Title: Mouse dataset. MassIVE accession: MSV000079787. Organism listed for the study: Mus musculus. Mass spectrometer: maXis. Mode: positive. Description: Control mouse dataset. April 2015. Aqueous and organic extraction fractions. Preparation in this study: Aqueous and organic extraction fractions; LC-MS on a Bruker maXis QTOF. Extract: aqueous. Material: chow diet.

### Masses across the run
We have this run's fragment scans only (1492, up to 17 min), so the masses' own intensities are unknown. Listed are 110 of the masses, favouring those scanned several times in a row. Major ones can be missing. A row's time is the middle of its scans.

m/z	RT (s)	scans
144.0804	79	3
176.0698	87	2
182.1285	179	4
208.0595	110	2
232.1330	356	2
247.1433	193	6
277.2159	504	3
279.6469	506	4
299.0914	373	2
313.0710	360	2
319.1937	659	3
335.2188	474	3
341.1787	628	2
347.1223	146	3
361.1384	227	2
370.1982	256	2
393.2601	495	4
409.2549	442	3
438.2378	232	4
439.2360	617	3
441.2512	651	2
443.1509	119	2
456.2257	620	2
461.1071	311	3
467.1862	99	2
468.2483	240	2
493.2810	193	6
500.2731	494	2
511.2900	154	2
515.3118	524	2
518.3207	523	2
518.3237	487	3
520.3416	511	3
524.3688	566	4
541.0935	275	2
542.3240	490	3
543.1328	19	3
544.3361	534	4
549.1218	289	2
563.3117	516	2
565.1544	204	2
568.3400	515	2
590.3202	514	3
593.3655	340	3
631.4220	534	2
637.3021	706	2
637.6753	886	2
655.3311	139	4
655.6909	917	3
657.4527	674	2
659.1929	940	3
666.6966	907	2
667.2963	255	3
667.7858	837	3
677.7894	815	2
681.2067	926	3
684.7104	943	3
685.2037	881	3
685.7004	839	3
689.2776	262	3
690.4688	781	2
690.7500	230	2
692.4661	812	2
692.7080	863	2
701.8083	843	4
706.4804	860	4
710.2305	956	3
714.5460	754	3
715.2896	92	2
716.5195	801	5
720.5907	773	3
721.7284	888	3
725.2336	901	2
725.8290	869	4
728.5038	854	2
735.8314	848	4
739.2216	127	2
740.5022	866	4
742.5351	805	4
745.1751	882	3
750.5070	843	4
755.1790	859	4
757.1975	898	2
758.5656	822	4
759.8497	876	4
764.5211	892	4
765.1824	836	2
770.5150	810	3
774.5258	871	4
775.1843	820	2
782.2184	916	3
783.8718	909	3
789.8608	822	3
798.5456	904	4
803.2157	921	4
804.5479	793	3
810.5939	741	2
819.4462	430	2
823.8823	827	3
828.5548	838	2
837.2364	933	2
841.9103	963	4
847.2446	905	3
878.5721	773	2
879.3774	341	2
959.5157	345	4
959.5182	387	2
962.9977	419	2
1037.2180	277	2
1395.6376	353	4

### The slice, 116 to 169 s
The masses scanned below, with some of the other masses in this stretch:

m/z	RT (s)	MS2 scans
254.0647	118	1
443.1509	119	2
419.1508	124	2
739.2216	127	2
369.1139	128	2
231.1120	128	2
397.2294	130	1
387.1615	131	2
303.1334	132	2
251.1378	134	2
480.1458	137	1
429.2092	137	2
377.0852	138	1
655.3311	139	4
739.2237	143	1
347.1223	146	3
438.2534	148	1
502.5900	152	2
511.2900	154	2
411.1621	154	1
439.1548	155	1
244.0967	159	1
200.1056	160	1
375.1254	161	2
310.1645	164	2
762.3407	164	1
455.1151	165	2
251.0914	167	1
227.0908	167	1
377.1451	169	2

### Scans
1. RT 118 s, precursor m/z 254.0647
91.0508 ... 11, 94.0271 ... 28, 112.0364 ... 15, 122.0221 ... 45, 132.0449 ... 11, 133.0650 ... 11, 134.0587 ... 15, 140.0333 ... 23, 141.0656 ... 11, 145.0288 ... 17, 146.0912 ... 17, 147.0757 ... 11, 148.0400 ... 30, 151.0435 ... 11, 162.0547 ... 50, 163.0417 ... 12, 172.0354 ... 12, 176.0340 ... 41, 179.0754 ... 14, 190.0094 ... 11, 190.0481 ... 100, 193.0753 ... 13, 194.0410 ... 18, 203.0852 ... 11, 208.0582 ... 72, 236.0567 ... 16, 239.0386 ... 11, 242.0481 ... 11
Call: Ion C11H12NO6+, likely [M+H]+ of C11H11NO6; structure open.
Annotated peaks:
  122.0221 C6H4NO2+ (loss of C5H8O4)
  132.0449 C8H6NO+ (loss of C3H6O5)
  133.0650 C9H9O+ (loss of C2H3NO5)
  134.0587 C8H8NO+ (loss of C3H4O5)
  140.0333 C6H6NO3+ (loss of C5H6O3)
  145.0288 C9H5O2+ (loss of C2H7NO4)
  148.0400 C8H6NO2+ (loss of C3H6O4)
  162.0547 C9H8NO2+ (loss of C2H4O4)
  172.0354 C7H8O5+•
  176.0340 C9H6NO3+ (loss of C2H6O3)
  190.0481 C10H8NO3+ (loss of CH2O2 + H2O)
  208.0582 C10H10NO4+ (loss of CH2O2)

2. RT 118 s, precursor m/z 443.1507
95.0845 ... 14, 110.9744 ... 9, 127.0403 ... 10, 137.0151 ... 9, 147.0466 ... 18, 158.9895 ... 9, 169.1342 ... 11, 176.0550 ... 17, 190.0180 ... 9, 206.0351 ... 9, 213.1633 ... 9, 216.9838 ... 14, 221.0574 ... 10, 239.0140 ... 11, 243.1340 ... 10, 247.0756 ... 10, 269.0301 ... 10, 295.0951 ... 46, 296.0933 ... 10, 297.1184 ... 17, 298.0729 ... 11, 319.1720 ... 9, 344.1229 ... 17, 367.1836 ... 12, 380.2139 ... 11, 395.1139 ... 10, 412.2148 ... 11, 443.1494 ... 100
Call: Fragments with one fitting formula: 169.1342 C9H17N2O+.

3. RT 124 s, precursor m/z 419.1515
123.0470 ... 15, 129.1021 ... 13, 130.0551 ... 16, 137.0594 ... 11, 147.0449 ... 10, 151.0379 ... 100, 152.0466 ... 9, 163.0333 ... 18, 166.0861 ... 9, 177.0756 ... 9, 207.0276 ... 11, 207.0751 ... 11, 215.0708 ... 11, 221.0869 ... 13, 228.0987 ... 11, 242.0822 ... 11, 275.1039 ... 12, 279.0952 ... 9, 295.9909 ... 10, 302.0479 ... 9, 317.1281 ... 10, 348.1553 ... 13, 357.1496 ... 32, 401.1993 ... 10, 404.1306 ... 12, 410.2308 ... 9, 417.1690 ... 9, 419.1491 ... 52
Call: Unknown.

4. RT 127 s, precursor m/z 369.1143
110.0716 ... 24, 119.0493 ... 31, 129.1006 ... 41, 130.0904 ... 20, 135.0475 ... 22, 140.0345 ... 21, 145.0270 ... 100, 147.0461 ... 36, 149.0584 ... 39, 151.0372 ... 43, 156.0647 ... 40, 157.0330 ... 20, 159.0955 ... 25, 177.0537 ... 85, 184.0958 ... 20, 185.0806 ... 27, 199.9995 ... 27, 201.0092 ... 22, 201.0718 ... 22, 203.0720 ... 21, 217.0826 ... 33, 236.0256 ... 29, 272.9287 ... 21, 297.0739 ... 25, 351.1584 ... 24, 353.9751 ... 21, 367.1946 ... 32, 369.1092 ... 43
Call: Tentative formulas, best first: C13H25N2O6S2+, score 0.11.

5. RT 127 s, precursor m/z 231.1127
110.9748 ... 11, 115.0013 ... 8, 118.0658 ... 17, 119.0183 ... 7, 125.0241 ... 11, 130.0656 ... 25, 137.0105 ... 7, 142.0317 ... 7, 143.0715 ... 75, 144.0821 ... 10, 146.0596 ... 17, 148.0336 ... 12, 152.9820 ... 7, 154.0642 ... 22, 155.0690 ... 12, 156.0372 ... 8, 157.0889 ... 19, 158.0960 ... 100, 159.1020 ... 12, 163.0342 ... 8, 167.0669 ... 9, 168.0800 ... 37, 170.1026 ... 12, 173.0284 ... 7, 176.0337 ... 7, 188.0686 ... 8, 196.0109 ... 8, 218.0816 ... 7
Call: Tentative: Tetrahydroharman-3-carboxylic acid (C13H14N2O2, [M+H]+), CC1NC(C(=O)O)Cc2c1[nH]c1ccccc21, or a close isomer.
Annotated peaks:
  118.0658 C8H8N+ (loss of C5H7NO2)
  130.0656 C9H8N+ (loss of C4H7NO2)
  143.0715 C10H9N+•
  146.0596 C9H8NO+ (loss of C4H7NO)
  154.0642 C11H8N+ (loss of C2H7NO2)
  157.0889 C11H11N+•
  158.0960 C11H12N+ (loss of C2H3NO2)
  168.0800 C12H10N+ (loss of CH5NO2)
  188.0686 C11H10NO2+ (loss of C2H5N)

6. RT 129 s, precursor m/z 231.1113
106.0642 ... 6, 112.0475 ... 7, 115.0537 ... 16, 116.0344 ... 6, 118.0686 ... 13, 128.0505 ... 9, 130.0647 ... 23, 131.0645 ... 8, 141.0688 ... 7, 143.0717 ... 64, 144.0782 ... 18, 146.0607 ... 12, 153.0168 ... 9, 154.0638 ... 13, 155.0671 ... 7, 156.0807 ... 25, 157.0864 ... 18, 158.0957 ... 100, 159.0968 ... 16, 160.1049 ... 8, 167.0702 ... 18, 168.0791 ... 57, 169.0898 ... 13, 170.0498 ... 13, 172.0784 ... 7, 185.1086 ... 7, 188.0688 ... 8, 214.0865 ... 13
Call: C13H14N2O2, [M+H]+: Tetrahydroharman-3-carboxylic acid or an isomer (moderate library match). [nH]1c2c(c3ccccc13)CC(C(=O)O)NC2C.
Annotated peaks:
  115.0537 C9H7+ (loss of C4H8N2O2)
  130.0647 C9H8N+ (loss of C4H7NO2)
  141.0688 C11H9+ (loss of C2H6N2O2)
  143.0717 C10H9N+•
  146.0607 C9H8NO+ (loss of C4H7NO)
  154.0638 C11H8N+ (loss of C2H7NO2)
  156.0807 C11H10N+ (loss of C2H5NO2)
  158.0957 C11H12N+ (loss of C2H3NO2)
  168.0791 C12H10N+ (loss of CH5NO2)

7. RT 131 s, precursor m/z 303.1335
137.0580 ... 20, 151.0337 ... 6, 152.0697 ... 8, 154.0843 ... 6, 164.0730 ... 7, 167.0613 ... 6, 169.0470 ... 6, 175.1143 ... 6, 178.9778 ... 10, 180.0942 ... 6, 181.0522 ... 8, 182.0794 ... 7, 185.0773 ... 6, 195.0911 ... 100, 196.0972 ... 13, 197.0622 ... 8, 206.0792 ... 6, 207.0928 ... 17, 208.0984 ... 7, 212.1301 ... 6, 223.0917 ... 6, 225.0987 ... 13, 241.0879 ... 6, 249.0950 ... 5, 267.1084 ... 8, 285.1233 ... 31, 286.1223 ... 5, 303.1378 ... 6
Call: Ion C16H19N2O4+, likely [M+H]+ of C16H18N2O4; structure open.
Annotated peaks:
  137.0580 C8H9O2+ (loss of C8H10N2O2)
  152.0697 C8H10NO2+ (loss of C8H9NO2)
  182.0794 C9H12NO3+ (loss of C7H7NO)
  195.0911 C13H11N2+ (loss of C3H8O4)
  206.0792 C11H12NO3+ (loss of C5H7NO)
  225.0987 C11H15NO4+•
  285.1233 C16H17N2O3+ (loss of H2O)
Ranked candidates for C16H18N2O4 [M+H]+:
  Aspergillspin B, OCC(O)C(O)CC(O)c1nccc2c1[nH]c1ccccc12, p=0.21
  not listed, p=0.79

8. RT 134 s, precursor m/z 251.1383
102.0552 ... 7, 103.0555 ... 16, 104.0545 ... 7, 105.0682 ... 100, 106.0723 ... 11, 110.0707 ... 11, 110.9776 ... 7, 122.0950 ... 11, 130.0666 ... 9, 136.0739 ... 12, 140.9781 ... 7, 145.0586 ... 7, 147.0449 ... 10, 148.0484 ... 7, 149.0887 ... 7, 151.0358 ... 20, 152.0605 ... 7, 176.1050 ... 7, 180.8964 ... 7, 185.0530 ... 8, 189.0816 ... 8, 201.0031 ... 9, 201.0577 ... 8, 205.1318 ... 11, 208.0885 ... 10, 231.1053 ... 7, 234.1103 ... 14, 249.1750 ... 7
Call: Ion C13H19N2O3+, likely [M+H]+ of C13H18N2O3; structure open.
Annotated peaks:
  102.0552 C4H8NO2+ (loss of C9H11NO)
  105.0682 C8H9+ (loss of C5H10N2O3)
  122.0950 C8H12N+ (loss of C5H7NO3)
  176.1050 C11H14NO+ (loss of C2H5NO2)
  205.1318 C12H17N2O+ (loss of CH2O2)
  234.1103 C13H16NO3+ (loss of NH3)

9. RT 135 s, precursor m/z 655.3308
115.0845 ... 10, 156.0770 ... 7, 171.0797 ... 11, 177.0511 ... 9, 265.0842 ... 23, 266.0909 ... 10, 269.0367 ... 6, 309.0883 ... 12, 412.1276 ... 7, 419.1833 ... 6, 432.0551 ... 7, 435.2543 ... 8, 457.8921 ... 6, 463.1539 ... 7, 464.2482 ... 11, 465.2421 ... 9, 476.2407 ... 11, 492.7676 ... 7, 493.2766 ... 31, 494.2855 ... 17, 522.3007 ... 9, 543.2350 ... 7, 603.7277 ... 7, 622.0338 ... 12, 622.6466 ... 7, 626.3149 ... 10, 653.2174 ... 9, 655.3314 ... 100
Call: Losses from the precursor: C6H10O5 to 493.2766.

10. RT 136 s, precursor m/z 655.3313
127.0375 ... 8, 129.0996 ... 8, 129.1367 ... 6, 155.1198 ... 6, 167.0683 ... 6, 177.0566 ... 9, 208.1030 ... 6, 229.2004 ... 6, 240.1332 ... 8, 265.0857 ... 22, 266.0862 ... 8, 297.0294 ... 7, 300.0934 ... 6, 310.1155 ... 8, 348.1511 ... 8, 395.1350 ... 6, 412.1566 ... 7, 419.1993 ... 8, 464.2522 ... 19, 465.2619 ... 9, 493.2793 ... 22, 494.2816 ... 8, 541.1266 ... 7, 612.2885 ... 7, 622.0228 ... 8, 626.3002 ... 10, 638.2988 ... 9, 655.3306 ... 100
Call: Best formula C36H40F2N8O2 as [M+H]+; not identified further.
Annotated peaks:
  127.0375 C4H5N3O2+•
  229.2004 C11H25N4O+
  240.1332 C9H16N6O2+•
  265.0857 C15H10FN4+
  612.2885 C34H36F2N7O2+ (loss of C2H5N)
  626.3002 C35H38F2N7O2+ (loss of CH3N)
  638.2988 C36H38F2N7O2+ (loss of NH3)
  655.3306 precursor

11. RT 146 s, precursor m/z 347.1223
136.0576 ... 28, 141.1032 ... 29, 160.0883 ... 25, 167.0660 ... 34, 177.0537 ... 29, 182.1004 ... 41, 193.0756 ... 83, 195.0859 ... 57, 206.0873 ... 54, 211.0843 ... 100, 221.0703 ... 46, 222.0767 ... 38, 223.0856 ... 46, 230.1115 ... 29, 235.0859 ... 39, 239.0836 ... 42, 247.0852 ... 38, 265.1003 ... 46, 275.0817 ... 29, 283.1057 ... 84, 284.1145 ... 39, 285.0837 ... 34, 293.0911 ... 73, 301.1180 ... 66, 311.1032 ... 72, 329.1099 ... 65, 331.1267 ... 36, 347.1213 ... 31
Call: Ion C17H19N2O6+, likely [M+H]+ of C17H18N2O6; structure open.
Annotated peaks:
  160.0883 C11H12O+•
  167.0660 C4H11N2O5+ (loss of C13H8O)
  177.0537 C10H9O3+ (loss of C7H10N2O3)
  193.0756 C13H9N2+ (loss of C4H10O6)
  211.0843 C13H11N2O+ (loss of C4H8O5)
  221.0703 C14H9N2O+
  222.0767 C11H12NO4+ (loss of C6H7NO2)
  223.0856 C14H11N2O+ (loss of C3H8O5)
  235.0859 C15H11N2O+
  247.0852 C16H11N2O+
  275.0817 C17H11N2O2+
  283.1057 C16H15N2O3+ (loss of CH2O2 + H2O)
  284.1145 C16H16N2O3+•
  285.0837 C15H13N2O4+ (loss of C2H6O2)
  293.0911 C17H13N2O3+ (loss of 3 H2O)
  301.1180 C16H17N2O4+ (loss of CH2O2)
  311.1032 C17H15N2O4+ (loss of 2 H2O)
  329.1099 C17H17N2O5+ (loss of H2O)
  347.1213 precursor
Ranked candidates for C17H18N2O6 [M+H]+:
  O=C(O)c1cc2c([nH]c3ccccc32)c(C(O)CC(O)C(O)CO)n1 (in silico), p=0.14
  not listed, p=0.86

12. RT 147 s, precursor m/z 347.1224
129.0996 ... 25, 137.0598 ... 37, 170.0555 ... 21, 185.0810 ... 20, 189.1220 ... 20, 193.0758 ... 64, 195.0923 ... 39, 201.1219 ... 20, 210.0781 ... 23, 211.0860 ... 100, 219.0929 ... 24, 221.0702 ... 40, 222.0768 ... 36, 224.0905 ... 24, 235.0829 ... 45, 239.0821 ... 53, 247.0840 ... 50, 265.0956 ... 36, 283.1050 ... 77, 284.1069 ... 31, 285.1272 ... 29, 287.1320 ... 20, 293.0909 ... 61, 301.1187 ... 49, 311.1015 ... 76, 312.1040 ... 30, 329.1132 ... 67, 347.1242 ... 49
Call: Ion C17H19N2O6+, likely [M+H]+ of C17H18N2O6; structure open.
Annotated peaks:
  137.0598 C8H9O2+
  170.0555 C8H10O4+•
  185.0810 C9H13O4+ (loss of C8H6N2O2)
  193.0758 C13H9N2+ (loss of C4H10O6)
  195.0923 C13H11N2+ (loss of C4H8O6)
  210.0781 C13H10N2O+•
  211.0860 C13H11N2O+ (loss of C4H8O5)
  221.0702 C14H9N2O+
  222.0768 C11H12NO4+ (loss of C6H7NO2)
  224.0905 C11H14NO4+ (loss of C6H5NO2)
  235.0829 C12H13NO4+•
  239.0821 C14H11N2O2+ (loss of C3H8O4)
  247.0840 C16H11N2O+
  265.0956 C16H13N2O2+
  283.1050 C16H15N2O3+ (loss of CH2O2 + H2O)
  293.0909 C17H13N2O3+ (loss of 3 H2O)
  301.1187 C16H17N2O4+ (loss of CH2O2)
  311.1015 C17H15N2O4+ (loss of 2 H2O)
  329.1132 C17H17N2O5+ (loss of H2O)
  347.1242 precursor
Ranked candidates for C17H18N2O6 [M+H]+:
  O=C(O)c1cc2c([nH]c3ccccc32)c(C(O)CC(O)C(O)CO)n1 (in silico), p=0.14
  not listed, p=0.86

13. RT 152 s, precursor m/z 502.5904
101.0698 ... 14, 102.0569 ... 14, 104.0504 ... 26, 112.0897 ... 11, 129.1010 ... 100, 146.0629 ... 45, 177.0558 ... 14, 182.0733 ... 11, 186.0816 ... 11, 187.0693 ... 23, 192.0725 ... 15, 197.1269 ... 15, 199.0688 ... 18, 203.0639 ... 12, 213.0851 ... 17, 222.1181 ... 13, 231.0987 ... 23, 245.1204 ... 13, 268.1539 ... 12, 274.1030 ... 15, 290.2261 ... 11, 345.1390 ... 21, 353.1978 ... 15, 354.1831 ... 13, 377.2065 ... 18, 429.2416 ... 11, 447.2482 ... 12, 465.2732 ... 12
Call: Fragments with one fitting formula: 101.0698 C4H9N2O+.

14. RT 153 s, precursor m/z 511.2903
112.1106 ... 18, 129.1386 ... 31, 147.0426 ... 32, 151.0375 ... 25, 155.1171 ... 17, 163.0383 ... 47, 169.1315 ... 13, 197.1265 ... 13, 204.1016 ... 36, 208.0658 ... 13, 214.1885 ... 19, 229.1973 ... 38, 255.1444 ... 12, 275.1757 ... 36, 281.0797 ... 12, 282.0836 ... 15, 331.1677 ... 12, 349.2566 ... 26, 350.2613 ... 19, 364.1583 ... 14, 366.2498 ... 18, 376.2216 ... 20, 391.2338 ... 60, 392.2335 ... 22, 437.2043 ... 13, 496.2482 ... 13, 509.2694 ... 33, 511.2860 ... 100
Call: Ion formula probably C28H39N4O5+.
Annotated peaks:
  112.1106 C7H14N+
  129.1386 C7H17N2+
  147.0426 C9H7O2+
  151.0375 C8H7O3+
  155.1171 C8H15N2O+
  163.0383 C9H7O3+
  197.1265 C10H17N2O2+
  204.1016 C12H14NO2+
  255.1444 C11H19N4O3+
  275.1757 C16H23N2O2+
  331.1677 C23H23O2+ (loss of C5H16N4O3)
  349.2566 C19H33N4O2+ (loss of C9H6O3)
  364.1583 C25H20N2O+•
  376.2216 C20H30N3O4+ (loss of C8H9NO)
  392.2335 C24H30N3O2+ (loss of C4H9NO3)
  437.2043 C25H29N2O5+ (loss of C3H10N2)
  511.2860 precursor
Ranked candidates for C28H38N4O5 [M+H]+:
  NCCCNCCCCNCCCN(C(=O)C=Cc1ccc(O)cc1)C(=O)C=Cc1ccc(O)c(O)c1, p=0.19
  not listed, p=0.81

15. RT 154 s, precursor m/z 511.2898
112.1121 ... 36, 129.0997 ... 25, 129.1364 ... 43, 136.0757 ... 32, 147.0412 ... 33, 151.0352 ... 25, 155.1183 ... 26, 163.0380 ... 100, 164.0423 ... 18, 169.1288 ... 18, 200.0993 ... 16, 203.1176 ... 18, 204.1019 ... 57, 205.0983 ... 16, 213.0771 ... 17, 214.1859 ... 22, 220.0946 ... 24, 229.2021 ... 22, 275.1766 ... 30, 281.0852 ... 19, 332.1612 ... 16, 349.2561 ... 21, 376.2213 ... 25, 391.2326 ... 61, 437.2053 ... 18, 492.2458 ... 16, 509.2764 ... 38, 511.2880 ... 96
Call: Ion formula probably C28H39N4O5+. This spectrum alone may not be enough to confirm it.
Annotated peaks:
  112.1121 C7H14N+
  136.0757 C8H10NO+
  147.0412 C7H5N3O+•
  151.0352 C3H7N2O5+
  155.1183 C8H15N2O+
  163.0380 C9H7O3+
  203.1176 C12H15N2O+
  204.1019 C12H14NO2+
  213.0771 C11H9N4O+
  229.2021 C11H25N4O+
  281.0852 C11H13N4O5+
  376.2213 C20H30N3O4+ (loss of C8H9NO)
  391.2326 C20H31N4O4+ (loss of C8H8O)
  437.2053 C25H29N2O5+ (loss of C3H10N2)
  511.2880 precursor

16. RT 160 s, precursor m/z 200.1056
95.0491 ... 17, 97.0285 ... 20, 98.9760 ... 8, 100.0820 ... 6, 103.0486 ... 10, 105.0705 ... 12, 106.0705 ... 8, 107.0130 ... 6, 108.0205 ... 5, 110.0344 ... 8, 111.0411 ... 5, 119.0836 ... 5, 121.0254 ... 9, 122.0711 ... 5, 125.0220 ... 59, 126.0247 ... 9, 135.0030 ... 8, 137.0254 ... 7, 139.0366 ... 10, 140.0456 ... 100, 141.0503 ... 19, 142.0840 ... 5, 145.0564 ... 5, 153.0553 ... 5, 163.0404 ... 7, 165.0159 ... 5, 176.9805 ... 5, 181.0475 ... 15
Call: Fragments with one fitting formula: 105.0705 C8H9+. Tentative formulas, best first: C6H19NO4P+, score 0.14.

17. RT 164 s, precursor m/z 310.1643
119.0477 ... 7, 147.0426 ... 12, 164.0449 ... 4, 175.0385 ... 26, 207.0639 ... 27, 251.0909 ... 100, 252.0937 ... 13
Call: [M]+ of Sinapine (C16H24NO5); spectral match. COc1cc(C=CC(=O)OCC[N+](C)(C)C)cc(OC)c1O A positional isomer or stereoisomer could give the same spectrum.
Annotated peaks:
  119.0477 C8H7O+ (loss of C8H17NO4)
  147.0426 C9H7O2+ coumaroyl acylium
  207.0639 C11H11O4+ from *C(=O)C=Cc1cc(OC)c(O)c(OC)c1
  251.0909 C13H15O5+ from *CCOC(=O)C=Cc1cc(OC)c(O)c(OC)c1

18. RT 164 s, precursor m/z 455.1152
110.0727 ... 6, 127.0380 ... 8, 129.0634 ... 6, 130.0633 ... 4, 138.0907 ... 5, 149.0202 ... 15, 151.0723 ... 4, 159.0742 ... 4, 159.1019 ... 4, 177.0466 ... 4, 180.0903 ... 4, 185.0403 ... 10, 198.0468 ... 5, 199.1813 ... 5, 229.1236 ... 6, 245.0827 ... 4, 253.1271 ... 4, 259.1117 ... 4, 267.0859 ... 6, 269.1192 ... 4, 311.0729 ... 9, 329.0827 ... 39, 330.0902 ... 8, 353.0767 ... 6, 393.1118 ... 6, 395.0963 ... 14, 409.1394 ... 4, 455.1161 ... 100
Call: [M+Na]+ of C18H24O12; probably Licoagroside B, Cc1occc(=O)c1OC1OC(COC(=O)CC(C)(O)CC(=O)O)C(O)C(O)C1O or a near isomer.
Annotated peaks:
  127.0380 C6H7O3+
  149.0202 C6H6NaO3+
  151.0723 C7H12NaO2+
  159.1019 C8H15O3+
  185.0403 C6H10NaO5+
  253.1271 C10H21O7+
  267.0859 C13H15O6+ (loss of C5H9NaO6)
  329.0827 C12H18NaO9+ (loss of C6H6O3)
  393.1118 C17H22NaO9+ (loss of CH2O3)
  455.1161 precursor

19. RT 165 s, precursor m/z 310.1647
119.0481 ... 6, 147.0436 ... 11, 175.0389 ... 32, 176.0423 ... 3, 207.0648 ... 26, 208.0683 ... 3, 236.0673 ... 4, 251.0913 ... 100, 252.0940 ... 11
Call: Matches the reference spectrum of Sinapine. Formula C16H24NO5, ion [M]+, structure COc1cc(C=CC(=O)OCC[N+](C)(C)C)cc(OC)c1O. Isomers are not excluded.
Annotated peaks:
  119.0481 C8H7O+ (loss of C8H17NO4)
  147.0436 C9H7O2+ coumaroyl acylium
  207.0648 C11H11O4+ from *C(=O)C=Cc1cc(OC)c(O)c(OC)c1
  251.0913 C13H15O5+ from *CCOC(=O)C=Cc1cc(OC)c(O)c(OC)c1

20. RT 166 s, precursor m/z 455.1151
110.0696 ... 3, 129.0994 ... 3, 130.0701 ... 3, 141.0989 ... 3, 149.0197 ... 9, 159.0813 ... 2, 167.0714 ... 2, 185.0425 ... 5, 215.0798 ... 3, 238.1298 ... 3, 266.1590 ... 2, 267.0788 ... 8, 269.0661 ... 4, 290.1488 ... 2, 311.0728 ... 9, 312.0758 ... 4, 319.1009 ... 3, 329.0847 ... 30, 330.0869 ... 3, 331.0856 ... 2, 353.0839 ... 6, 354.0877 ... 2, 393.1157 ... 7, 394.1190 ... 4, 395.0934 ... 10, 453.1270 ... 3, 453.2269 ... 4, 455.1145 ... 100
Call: Tentatively Licoagroside B, Cc1occc(=O)c1OC1OC(COC(=O)CC(C)(O)CC(=O)O)C(O)C(O)C1O or a related isomer (C18H24O12, [M+Na]+). Class: Saccharolipids.
Annotated peaks:
  149.0197 C6H6NaO3+
  269.0661 C12H13O7+ (loss of C6H11NaO5)
  331.0856 C10H19O12+ (loss of C8H5Na)
  393.1157 C17H22NaO9+ (loss of CH2O3)
  394.1190 C17H23NaO9+•
  395.0934 C16H20NaO10+ (loss of C2H4O2)
  455.1145 precursor

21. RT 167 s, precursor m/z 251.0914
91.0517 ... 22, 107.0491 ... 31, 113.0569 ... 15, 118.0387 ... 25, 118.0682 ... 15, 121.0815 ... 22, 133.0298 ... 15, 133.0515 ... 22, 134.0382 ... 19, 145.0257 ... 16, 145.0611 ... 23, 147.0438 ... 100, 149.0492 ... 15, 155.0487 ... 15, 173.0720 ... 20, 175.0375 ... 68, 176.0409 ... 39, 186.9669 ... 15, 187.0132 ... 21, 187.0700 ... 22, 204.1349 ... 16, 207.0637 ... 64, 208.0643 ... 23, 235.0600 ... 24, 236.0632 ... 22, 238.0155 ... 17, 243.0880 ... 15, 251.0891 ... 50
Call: Ion formula probably C13H15O5+. Much of the strong signal is not assigned to this ion.

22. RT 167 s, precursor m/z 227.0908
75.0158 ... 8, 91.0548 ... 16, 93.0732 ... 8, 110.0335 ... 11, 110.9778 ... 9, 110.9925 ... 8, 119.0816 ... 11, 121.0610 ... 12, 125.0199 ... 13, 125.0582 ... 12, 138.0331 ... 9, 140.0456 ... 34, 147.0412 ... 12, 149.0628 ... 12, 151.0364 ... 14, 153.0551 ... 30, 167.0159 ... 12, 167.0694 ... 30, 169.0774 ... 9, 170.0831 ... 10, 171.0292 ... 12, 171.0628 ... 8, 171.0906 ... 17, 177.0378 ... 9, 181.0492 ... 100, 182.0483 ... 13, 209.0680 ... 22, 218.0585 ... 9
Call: Ion C11H15O5+, likely [M+H]+ of C11H14O5; structure open.
Annotated peaks:
  91.0548 C7H7+ (loss of C4H8O5)
  125.0582 C7H9O2+ (loss of C4H6O3)
  140.0456 C7H8O3+•
  153.0551 C8H9O3+ (loss of C3H6O2)
  167.0694 C9H11O3+ (loss of C2H4O2)
  171.0292 C7H7O5+ (loss of C4H8)
  181.0492 C9H9O4+ (loss of C2H6O)

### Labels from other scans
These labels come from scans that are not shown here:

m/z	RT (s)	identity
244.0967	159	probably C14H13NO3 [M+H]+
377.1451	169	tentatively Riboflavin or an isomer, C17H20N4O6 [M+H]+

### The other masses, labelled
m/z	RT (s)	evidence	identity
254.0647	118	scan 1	probably C11H11NO6 [M+H]+
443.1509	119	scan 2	unknown
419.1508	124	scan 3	unknown
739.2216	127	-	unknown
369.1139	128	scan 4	unknown
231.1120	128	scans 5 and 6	tentatively Tetrahydroharman-3-carboxylic acid or an isomer, C13H14N2O2 [M+H]+
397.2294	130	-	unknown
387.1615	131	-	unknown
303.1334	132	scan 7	probably C16H18N2O4 [M+H]+
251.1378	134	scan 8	probably C13H18N2O3 [M+H]+
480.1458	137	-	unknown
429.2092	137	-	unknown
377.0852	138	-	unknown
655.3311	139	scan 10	probably C36H40F2N8O2 [M+H]+
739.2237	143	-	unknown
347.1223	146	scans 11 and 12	probably C17H18N2O6 [M+H]+
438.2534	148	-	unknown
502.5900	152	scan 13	unknown
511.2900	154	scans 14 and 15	tentatively C28H39N4O5+
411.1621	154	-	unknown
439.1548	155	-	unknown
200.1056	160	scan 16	unknown
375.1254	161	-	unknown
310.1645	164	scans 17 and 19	putatively Sinapine, C16H24NO5 [M]+
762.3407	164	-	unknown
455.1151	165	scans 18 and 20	likely Licoagroside B or an isomer, C18H24O12 [M+Na]+
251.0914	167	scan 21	tentatively C13H15O5+ (the spectrum may be mixed)
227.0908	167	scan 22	probably C11H14O5 [M+H]+